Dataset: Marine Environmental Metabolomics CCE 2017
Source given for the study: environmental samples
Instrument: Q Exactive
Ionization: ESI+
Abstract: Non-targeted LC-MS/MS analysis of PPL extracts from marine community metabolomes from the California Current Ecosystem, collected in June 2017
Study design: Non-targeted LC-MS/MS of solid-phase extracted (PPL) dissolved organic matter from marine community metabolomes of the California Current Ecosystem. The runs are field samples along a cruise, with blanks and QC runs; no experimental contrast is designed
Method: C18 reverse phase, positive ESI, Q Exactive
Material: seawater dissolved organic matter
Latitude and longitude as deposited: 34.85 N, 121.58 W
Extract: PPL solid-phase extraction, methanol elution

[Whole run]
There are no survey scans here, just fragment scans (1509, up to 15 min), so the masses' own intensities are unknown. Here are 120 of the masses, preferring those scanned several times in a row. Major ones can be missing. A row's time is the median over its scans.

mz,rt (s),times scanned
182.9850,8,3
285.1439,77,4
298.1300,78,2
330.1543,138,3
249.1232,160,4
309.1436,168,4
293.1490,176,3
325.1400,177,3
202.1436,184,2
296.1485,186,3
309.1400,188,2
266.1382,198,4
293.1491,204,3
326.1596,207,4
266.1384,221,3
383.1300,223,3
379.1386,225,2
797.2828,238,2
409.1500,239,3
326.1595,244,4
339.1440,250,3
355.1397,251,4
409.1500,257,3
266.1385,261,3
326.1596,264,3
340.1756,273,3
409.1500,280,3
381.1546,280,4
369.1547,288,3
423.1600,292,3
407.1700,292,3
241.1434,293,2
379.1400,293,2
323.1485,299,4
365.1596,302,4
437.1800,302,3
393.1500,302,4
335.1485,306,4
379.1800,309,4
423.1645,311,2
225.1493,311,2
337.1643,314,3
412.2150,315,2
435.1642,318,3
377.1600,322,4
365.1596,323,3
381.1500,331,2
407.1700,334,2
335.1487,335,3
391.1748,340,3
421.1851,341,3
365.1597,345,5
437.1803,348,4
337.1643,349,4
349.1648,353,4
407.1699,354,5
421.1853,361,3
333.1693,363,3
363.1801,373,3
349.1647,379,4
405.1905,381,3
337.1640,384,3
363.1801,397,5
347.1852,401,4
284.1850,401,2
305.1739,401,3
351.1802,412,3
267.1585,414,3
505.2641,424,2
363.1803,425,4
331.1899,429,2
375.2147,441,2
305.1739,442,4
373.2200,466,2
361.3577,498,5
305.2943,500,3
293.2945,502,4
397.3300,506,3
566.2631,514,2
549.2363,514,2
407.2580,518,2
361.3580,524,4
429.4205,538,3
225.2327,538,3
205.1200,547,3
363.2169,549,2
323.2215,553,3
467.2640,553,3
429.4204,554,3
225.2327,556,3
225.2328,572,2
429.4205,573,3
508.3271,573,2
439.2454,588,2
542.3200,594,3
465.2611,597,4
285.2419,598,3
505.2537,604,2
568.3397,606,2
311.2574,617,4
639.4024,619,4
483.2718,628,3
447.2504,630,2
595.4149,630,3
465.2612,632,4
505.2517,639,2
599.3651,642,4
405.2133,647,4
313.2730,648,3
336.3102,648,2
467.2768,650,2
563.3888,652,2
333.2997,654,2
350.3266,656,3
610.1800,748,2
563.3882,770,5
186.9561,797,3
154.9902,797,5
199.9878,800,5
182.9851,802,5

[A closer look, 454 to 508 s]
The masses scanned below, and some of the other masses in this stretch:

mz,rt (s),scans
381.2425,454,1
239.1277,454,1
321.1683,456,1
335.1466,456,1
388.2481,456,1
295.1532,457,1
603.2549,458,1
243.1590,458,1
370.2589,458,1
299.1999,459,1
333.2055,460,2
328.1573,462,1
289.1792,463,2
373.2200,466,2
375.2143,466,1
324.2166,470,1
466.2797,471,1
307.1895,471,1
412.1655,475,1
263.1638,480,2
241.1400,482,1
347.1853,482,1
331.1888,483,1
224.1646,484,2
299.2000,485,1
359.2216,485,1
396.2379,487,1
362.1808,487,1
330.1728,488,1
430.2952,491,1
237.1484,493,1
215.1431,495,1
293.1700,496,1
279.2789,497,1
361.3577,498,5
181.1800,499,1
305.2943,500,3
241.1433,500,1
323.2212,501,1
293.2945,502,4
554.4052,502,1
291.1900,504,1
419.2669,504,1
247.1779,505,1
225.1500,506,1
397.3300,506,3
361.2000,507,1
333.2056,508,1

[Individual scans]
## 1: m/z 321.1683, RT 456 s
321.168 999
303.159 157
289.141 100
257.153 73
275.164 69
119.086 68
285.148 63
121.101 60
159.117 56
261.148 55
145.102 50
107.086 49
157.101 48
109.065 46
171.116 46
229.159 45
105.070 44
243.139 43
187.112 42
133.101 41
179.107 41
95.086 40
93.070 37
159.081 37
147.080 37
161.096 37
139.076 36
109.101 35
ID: Losses from the precursor: H2O to 303.159, 2 H2O to 285.148, CH2O2 to 275.164, CH2O2 + H2O to 257.153. Fragments with one fitting formula: 171.116 C13H15+, 159.117 C12H15+, 157.101 C12H13+, 139.076 C8H11O2+, 119.086 C9H11+, 109.101 C8H13+, 109.065 C7H9O+, 107.086 C8H11+, 105.070 C8H9+, 95.086 C7H11+, 93.070 C7H9+. No formula scored well. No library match.

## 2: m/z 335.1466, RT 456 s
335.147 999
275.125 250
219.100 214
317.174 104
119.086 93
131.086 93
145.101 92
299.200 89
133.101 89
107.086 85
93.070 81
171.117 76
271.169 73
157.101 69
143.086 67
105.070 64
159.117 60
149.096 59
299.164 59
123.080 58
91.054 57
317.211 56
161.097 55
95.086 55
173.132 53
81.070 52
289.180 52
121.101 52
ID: Likely formula C16H24O6 ([M+Na]+, ion C16H24NaO6+). (p = 0.85).
Assigned peaks: 81.070 C6H9+; 91.054 C7H7+; 93.070 C7H9+; 95.086 C7H11+; 105.070 C8H9+; 107.086 C8H11+; 119.086 C9H11+; 123.080 C8H11O+; 131.086 C10H11+; 143.086 C11H11+; 149.096 C10H13O+; 157.101 C12H13+; 159.117 C12H15+; 161.097 C11H13O+; 171.117 C13H15+; 173.132 C13H17+; 219.100 C11H16NaO3+; 275.125 C14H20NaO4+ loss of C2H4O2; 335.147 C16H24NaO6+ (precursor)

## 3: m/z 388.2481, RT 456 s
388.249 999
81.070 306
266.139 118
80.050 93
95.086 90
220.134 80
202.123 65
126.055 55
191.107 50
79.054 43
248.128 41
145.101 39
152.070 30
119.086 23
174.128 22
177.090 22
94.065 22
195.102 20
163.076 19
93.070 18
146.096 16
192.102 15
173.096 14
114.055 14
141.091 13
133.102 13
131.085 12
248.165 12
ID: Tentative composition C23H34NO4+. This ion alone may not settle the call. (p = 0.58).
Assigned peaks: 79.054 C6H7+; 80.050 C5H6N+; 81.070 C6H9+; 93.070 C7H9+; 94.065 C6H8N+; 95.086 C7H11+; 114.055 C5H8NO2+; 119.086 C9H11+; 126.055 C6H8NO2+; 131.085 C10H11+; 141.091 C8H13O2+; 146.096 C10H12N+; 152.070 C8H10NO2+; 163.076 C10H11O2+; 173.096 C12H13O+; 174.128 C12H16N+; 177.090 C11H13O2+; 191.107 C12H15O2+; 192.102 C11H14NO2+; 195.102 C11H15O3+; 202.123 C13H16NO+; 220.134 C13H18NO2+; 248.128 C14H18NO3+; 266.139 C14H20NO4+; 388.249 C23H34NO4+ (precursor)

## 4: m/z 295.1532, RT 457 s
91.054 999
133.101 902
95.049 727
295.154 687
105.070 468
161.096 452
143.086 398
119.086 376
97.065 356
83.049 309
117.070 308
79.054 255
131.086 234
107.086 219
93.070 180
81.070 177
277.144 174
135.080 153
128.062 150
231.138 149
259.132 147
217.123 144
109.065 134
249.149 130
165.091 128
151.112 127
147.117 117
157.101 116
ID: Composition C16H23O5+; not identified further. (p = 0.99).
Assigned peaks: 79.054 C6H7+; 81.070 C6H9+; 83.049 C5H7O+; 91.054 C7H7+; 93.070 C7H9+; 95.049 C6H7O+; 97.065 C6H9O+; 105.070 C8H9+; 107.086 C8H11+; 109.065 C7H9O+; 117.070 C9H9+; 119.086 C9H11+; 128.062 C10H8+•; 131.086 C10H11+; 135.080 C9H11O+; 143.086 C11H11+; 147.117 C11H15+; 151.112 C10H15O+; 157.101 C12H13+; 161.096 C11H13O+; 165.091 C10H13O2+; 217.123 C14H17O2+ loss of C2H6O3; 231.138 C15H19O2+ loss of CH2O2 + H2O; 249.149 C15H21O3+ loss of CH2O2; 259.132 C16H19O3+ loss of 2 H2O; 277.144 C16H21O4+ loss of H2O; 295.154 C16H23O5+ (precursor)

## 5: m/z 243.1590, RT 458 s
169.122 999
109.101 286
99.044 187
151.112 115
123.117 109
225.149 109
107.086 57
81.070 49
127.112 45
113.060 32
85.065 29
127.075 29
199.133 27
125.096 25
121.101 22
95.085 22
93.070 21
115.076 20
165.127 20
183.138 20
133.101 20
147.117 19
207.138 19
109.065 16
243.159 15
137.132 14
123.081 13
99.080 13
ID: Likely formula C13H22O4 ([M+H]+, ion C13H23O4+). (p = 0.89).
Assigned peaks: 81.070 C6H9+; 99.044 C5H7O2+; 107.086 C8H11+; 109.101 C8H13+; 123.117 C9H15+; 127.112 C8H15O+; 151.112 C10H15O+ loss of C3H8O3; 169.122 C10H17O2+ loss of C3H6O2; 225.149 C13H21O3+ loss of H2O; 243.159 C13H23O4+ (precursor)

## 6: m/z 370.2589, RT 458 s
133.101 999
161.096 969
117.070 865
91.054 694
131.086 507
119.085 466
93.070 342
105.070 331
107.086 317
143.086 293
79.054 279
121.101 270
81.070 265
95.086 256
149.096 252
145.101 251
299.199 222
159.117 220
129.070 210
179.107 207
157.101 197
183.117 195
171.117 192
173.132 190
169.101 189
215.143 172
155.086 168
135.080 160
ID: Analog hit: 7-hydroxy-1,4a-dimethyl-9-oxo-7-propan-2-yl-2,3,4,4b,5,6,10,10a-octahydrophenanthrene-1-carboxylic acid | CC(C)C1(O)C=C2C(=O)CC3C(C)(C(=O)O)CCCC3(C)C2CC1 | [M+NH4]+ | delta +18.0106 | +H2O. That gives C20H36NO5+. The formula is firmer than the structure.
Assigned peaks: 79.054 C6H7+; 81.070 C6H9+; 91.054 C7H7+; 93.070 C7H9+; 95.086 C7H11+; 105.070 C8H9+; 107.086 C8H11+; 117.070 C9H9+; 119.085 C9H11+; 129.070 C10H9+; 131.086 C10H11+; 135.080 C9H11O+; 143.086 C11H11+; 149.096 C10H13O+; 155.086 C12H11+; 157.101 C12H13+; 159.117 C12H15+; 161.096 C11H13O+; 169.101 C13H13+; 171.117 C13H15+; 173.132 C13H17+; 183.117 C14H15+

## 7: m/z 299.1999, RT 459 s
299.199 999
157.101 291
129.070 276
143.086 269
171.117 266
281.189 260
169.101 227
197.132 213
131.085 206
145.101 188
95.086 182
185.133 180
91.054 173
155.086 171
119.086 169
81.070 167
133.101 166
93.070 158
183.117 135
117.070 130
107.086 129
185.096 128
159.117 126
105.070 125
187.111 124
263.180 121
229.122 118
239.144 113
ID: Composition C20H27O2+; not identified further. (p = 1.00).
Assigned peaks: 81.070 C6H9+; 91.054 C7H7+; 93.070 C7H9+; 95.086 C7H11+; 105.070 C8H9+; 107.086 C8H11+; 117.070 C9H9+; 119.086 C9H11+; 129.070 C10H9+; 131.085 C10H11+; 143.086 C11H11+; 155.086 C12H11+; 157.101 C12H13+; 159.117 C12H15+; 169.101 C13H13+; 171.117 C13H15+; 183.117 C14H15+; 185.096 C13H13O+; 185.133 C14H17+; 187.111 C13H15O+; 197.132 C15H17+; 229.122 C15H17O2+ loss of C5H10; 239.144 C17H19O+ loss of C3H8O; 263.180 C20H23+ loss of 2 H2O; 281.189 C20H25O+ loss of H2O; 299.199 C20H27O2+ (precursor)

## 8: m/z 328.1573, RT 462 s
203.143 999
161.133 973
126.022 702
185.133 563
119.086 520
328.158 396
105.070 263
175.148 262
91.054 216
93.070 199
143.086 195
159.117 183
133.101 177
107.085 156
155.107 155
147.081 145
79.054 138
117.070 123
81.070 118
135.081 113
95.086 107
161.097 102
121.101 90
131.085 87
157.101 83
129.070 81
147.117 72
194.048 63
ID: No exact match. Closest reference: FA 20:4 amide of taurine ([M+H]+ 412.2516), shifted by -84.0939 (-C6H12). Likely C16H25NO4S, observed as [M+H]+. The scaffold is a hypothesis.
Assigned peaks: 79.054 C6H7+; 81.070 C6H9+; 91.054 C7H7+; 93.070 C7H9+; 95.086 C7H11+; 105.070 C8H9+; 107.085 C8H11+; 117.070 C9H9+; 119.086 C9H11+; 126.022 C2H8NO3S+; 129.070 C10H9+; 131.085 C10H11+; 143.086 C11H11+; 147.117 C11H15+; 157.101 C12H13+; 159.117 C12H15+; 161.097 C11H13O+; 161.133 C12H17+; 175.148 C13H19+; 185.133 C14H17+; 194.048 C6H12NO4S+; 203.143 C14H19O+; 328.158 C16H26NO4S+ (precursor)

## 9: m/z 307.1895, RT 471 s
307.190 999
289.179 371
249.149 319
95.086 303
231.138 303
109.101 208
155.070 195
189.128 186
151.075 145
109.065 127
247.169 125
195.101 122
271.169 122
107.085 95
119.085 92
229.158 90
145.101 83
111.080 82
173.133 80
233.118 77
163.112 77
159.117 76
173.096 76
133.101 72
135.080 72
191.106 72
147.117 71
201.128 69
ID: Composition C18H27O4+; not identified further. (p = 1.00).
Assigned peaks: 95.086 C7H11+; 107.085 C8H11+; 109.065 C7H9O+; 109.101 C8H13+; 111.080 C7H11O+; 119.085 C9H11+; 135.080 C9H11O+; 147.117 C11H15+; 151.075 C9H11O2+; 155.070 C8H11O3+; 159.117 C12H15+; 163.112 C11H15O+; 173.096 C12H13O+; 173.133 C13H17+; 189.128 C13H17O+; 191.106 C12H15O2+; 195.101 C11H15O3+; 201.128 C14H17O+; 229.158 C16H21O+ loss of C2H6O3; 231.138 C15H19O2+ loss of C3H8O2; 233.118 C14H17O3+ loss of C4H10O; 247.169 C16H23O2+ loss of C2H4O2; 249.149 C15H21O3+ loss of C3H6O; 271.169 C18H23O2+ loss of 2 H2O; 307.190 C18H27O4+ (precursor)

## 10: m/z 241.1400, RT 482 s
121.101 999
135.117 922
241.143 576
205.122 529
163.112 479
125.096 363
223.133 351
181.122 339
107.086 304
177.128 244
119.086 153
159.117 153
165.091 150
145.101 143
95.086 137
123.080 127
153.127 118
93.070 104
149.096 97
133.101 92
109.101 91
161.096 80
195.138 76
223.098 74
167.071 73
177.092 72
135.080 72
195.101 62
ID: No formula scored well. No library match.

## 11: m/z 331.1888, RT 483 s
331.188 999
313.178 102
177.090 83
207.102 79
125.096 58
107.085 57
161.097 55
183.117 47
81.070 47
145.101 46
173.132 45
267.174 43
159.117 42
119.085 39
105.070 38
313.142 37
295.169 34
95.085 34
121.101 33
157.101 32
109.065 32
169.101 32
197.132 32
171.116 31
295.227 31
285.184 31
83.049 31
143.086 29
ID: Losses from the precursor: H2O to 313.178, 2 H2O to 295.169, CH2O2 to 285.184, CH2O2 + H2O to 267.174. Fragments with one fitting formula: 173.132 C13H17+, 171.116 C13H15+, 169.101 C13H13+, 159.117 C12H15+, 157.101 C12H13+, 143.086 C11H11+, 125.096 C8H13O+, 119.085 C9H11+, 109.065 C7H9O+, 107.085 C8H11+, 105.070 C8H9+, 95.085 C7H11+, 83.049 C5H7O+, 81.070 C6H9+. No formula scored well. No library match.

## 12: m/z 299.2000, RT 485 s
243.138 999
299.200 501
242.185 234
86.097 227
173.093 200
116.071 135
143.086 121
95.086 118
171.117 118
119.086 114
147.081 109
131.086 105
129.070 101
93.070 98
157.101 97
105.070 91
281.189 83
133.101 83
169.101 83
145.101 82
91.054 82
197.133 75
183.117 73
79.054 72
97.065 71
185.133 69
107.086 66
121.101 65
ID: Losses from the precursor: C4H8 to 243.138. Fragments with one fitting formula: 171.117 C13H15+, 169.101 C13H13+, 157.101 C12H13+, 143.086 C11H11+, 131.086 C10H11+, 129.070 C10H9+, 119.086 C9H11+, 107.086 C8H11+, 105.070 C8H9+, 97.065 C6H9O+, 95.086 C7H11+, 93.070 C7H9+, 91.054 C7H7+, 86.097 C5H12N+, 79.054 C6H7+. No formula scored well. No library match.

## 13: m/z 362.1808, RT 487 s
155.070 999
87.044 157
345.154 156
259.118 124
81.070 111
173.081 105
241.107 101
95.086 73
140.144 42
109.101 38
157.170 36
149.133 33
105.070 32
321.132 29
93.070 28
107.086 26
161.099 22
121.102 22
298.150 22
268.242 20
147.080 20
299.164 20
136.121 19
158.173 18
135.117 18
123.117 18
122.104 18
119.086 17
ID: Tentatively CC1CC(=O)OC(C)CC(=O)OC(C)CC(=O)OC(C)CC(=O)O1 (C16H24O8, [M+NH4]+). (p = 0.52).
Structure candidates for C16H24O8 [M+NH4]+, most likely first: CC1CC(=O)OC(C)CC(=O)OC(C)CC(=O)OC(C)CC(=O)O1 0.52; not listed 0.48
Assigned peaks: 81.070 C6H9+; 87.044 C4H7O2+; 95.086 C7H11+; 155.070 C8H11O3+; 173.081 C8H13O4+; 241.107 C12H17O5+; 259.118 C12H19O6+; 345.154 C16H25O8+ loss of NH3

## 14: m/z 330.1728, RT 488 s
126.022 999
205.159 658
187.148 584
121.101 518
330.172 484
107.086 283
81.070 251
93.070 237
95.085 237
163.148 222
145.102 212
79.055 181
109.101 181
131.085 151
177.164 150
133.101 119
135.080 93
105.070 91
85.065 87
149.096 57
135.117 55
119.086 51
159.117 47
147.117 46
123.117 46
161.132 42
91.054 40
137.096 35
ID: Tentatively the lipid FA 14:3 amide of taurine (C16H27NO4S, [M+H]+). (p = 0.71).
Assigned peaks: 79.055 C6H7+; 81.070 C6H9+; 85.065 C5H9O+; 91.054 C7H7+; 93.070 C7H9+; 95.085 C7H11+; 105.070 C8H9+; 107.086 C8H11+; 109.101 C8H13+; 119.086 C9H11+; 123.117 C9H15+; 126.022 C2H8NO3S+; 131.085 C10H11+; 135.080 C9H11O+; 135.117 C10H15+; 147.117 C11H15+; 149.096 C10H13O+; 159.117 C12H15+; 161.132 C12H17+; 163.148 C12H19+; 177.164 C13H21+; 187.148 C14H19+; 205.159 C14H21O+; 330.172 C16H28NO4S+ (precursor)

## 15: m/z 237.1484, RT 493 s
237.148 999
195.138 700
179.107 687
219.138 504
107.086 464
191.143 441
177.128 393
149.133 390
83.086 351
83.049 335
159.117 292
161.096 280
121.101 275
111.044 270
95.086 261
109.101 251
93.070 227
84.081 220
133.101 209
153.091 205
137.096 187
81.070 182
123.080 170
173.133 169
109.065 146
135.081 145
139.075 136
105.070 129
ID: Losses from the precursor: H2O to 219.138, C2H2O to 195.138, CH2O2 to 191.143, C2H4O2 to 177.128. Fragments with one fitting formula: 173.133 C13H17+, 159.117 C12H15+, 153.091 C9H13O2+, 149.133 C11H17+, 137.096 C9H13O+, 135.081 C9H11O+, 123.080 C8H11O+, 111.044 C6H7O2+, 109.101 C8H13+, 109.065 C7H9O+, 107.086 C8H11+, 105.070 C8H9+, 95.086 C7H11+, 93.070 C7H9+, 84.081 C5H10N+, 83.086 C6H11+, 83.049 C5H7O+, 81.070 C6H9+. No formula scored well. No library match.

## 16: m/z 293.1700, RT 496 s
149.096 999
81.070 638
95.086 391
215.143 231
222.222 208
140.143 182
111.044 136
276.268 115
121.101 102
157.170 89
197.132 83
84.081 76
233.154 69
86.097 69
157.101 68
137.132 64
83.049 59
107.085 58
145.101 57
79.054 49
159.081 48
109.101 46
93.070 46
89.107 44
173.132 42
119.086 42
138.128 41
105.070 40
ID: Fragments with one fitting formula: 157.170 C9H21N2+, 157.101 C12H13+, 149.096 C10H13O+, 140.143 C9H18N+, 137.132 C10H17+, 107.085 C8H11+, 95.086 C7H11+, 86.097 C5H12N+, 84.081 C5H10N+, 83.049 C5H7O+, 81.070 C6H9+. Ranked ion formulas (unconfirmed): C12H25N2O6+, score 0.11. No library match.

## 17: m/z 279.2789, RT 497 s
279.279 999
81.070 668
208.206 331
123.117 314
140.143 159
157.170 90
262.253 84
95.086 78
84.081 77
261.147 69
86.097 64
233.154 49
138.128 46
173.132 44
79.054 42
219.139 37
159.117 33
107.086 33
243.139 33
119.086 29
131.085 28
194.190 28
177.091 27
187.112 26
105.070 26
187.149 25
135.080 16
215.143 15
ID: Losses from the precursor: NH3 to 262.253. Ranked ion formulas (unconfirmed): C18H35N2+, score 0.82. Top candidate: [M+H]+ of C18H34N2. If C18H35N2+: assigned ions: 262.253 C18H32N+, 208.206 C14H26N+, 194.190 C13H24N+, 157.170 C9H21N2+, 140.143 C9H18N+, 138.128 C9H16N+, 131.085 C10H11+, 123.117 C9H15+, 119.086 C9H11+, 107.086 C8H11+, 95.086 C7H11+, 86.097 C5H12N+, 84.081 C5H10N+, 81.070 C6H9+, 79.054 C6H7+. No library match.

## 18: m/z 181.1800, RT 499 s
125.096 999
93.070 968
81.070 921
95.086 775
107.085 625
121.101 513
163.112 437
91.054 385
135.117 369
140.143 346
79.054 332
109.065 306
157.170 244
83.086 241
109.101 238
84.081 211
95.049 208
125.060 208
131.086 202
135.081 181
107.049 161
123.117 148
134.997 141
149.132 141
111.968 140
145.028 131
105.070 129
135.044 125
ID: No formula scored well. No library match.

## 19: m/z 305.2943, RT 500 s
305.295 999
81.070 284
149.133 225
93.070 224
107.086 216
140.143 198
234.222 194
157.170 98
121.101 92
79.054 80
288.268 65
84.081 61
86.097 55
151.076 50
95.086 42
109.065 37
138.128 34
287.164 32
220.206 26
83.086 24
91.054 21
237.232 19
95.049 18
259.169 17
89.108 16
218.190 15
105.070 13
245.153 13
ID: Losses from the precursor: NH3 to 288.268. Ranked ion formulas (unconfirmed): C20H37N2+, score 0.76. Top candidate: [M+H]+ of C20H36N2. If C20H37N2+: assigned ions: 288.268 C20H34N+, 237.232 C15H29N2+, 234.222 C16H28N+, 220.206 C15H26N+, 218.190 C15H24N+, 157.170 C9H21N2+, 149.133 C11H17+, 140.143 C9H18N+, 138.128 C9H16N+, 107.086 C8H11+, 105.070 C8H9+, 95.086 C7H11+, 93.070 C7H9+, 91.054 C7H7+, 89.108 C4H13N2+, 86.097 C5H12N+, 84.081 C5H10N+, 83.086 C6H11+, 81.070 C6H9+, 79.054 C6H7+. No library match.

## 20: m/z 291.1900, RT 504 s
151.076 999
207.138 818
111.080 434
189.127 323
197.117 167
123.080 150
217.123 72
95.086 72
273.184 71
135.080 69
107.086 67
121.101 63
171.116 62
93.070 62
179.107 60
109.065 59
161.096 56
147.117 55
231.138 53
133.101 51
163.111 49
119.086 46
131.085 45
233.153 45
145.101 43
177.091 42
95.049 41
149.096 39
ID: Fragments with one fitting formula: 171.116 C13H15+, 147.117 C11H15+, 111.080 C7H11O+, 107.086 C8H11+, 95.086 C7H11+, 93.070 C7H9+. No formula scored well. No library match.

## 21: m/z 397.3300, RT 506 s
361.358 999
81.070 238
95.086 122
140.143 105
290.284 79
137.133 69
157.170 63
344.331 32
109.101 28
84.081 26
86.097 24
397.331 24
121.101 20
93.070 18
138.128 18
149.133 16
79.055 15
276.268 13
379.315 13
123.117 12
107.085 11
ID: Fragments with one fitting formula: 157.170 C9H21N2+, 140.143 C9H18N+, 137.133 C10H17+, 95.086 C7H11+, 81.070 C6H9+. No formula scored well. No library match.

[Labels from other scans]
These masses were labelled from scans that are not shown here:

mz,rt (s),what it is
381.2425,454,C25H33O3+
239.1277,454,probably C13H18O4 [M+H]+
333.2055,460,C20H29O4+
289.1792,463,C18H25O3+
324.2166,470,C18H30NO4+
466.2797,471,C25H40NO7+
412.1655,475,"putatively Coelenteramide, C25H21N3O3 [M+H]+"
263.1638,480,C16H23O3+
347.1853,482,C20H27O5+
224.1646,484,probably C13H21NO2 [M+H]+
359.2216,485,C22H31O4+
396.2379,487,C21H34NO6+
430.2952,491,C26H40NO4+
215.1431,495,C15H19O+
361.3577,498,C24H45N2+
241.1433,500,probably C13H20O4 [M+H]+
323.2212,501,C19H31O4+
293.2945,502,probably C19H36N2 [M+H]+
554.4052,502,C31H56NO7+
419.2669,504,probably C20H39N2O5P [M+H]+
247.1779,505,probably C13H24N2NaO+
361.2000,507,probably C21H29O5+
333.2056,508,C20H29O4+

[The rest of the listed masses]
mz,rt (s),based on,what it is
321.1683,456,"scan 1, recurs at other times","unknown (perhaps background, or a peak's tail)"
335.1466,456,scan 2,probably C16H24O6 [M+Na]+
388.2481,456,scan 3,tentatively C23H34NO4+
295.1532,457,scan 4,C16H23O5+
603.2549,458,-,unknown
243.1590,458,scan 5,probably C13H22O4 [M+H]+
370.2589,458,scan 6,C20H36NO5+
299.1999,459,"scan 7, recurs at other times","C20H27O2+ (perhaps background, or a peak's tail)"
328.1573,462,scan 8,probably C16H25NO4S [M+H]+
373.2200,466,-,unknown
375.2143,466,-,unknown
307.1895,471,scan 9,C18H27O4+
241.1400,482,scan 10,unknown
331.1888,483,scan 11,unknown
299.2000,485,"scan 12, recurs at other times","unknown (perhaps background, or a peak's tail)"
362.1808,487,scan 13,"tentatively CC1CC(=O)OC(C)CC(=O)OC(C)CC(=O)OC(C)CC(=O)O1, C16H24O8 [M+NH4]+"
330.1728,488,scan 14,"tentatively FA 14:3 amide of taurine, C16H27NO4S [M+H]+"
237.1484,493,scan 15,unknown
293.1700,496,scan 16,unknown
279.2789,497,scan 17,unknown
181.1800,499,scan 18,unknown
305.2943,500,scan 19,unknown
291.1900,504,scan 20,unknown
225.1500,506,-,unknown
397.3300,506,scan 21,unknown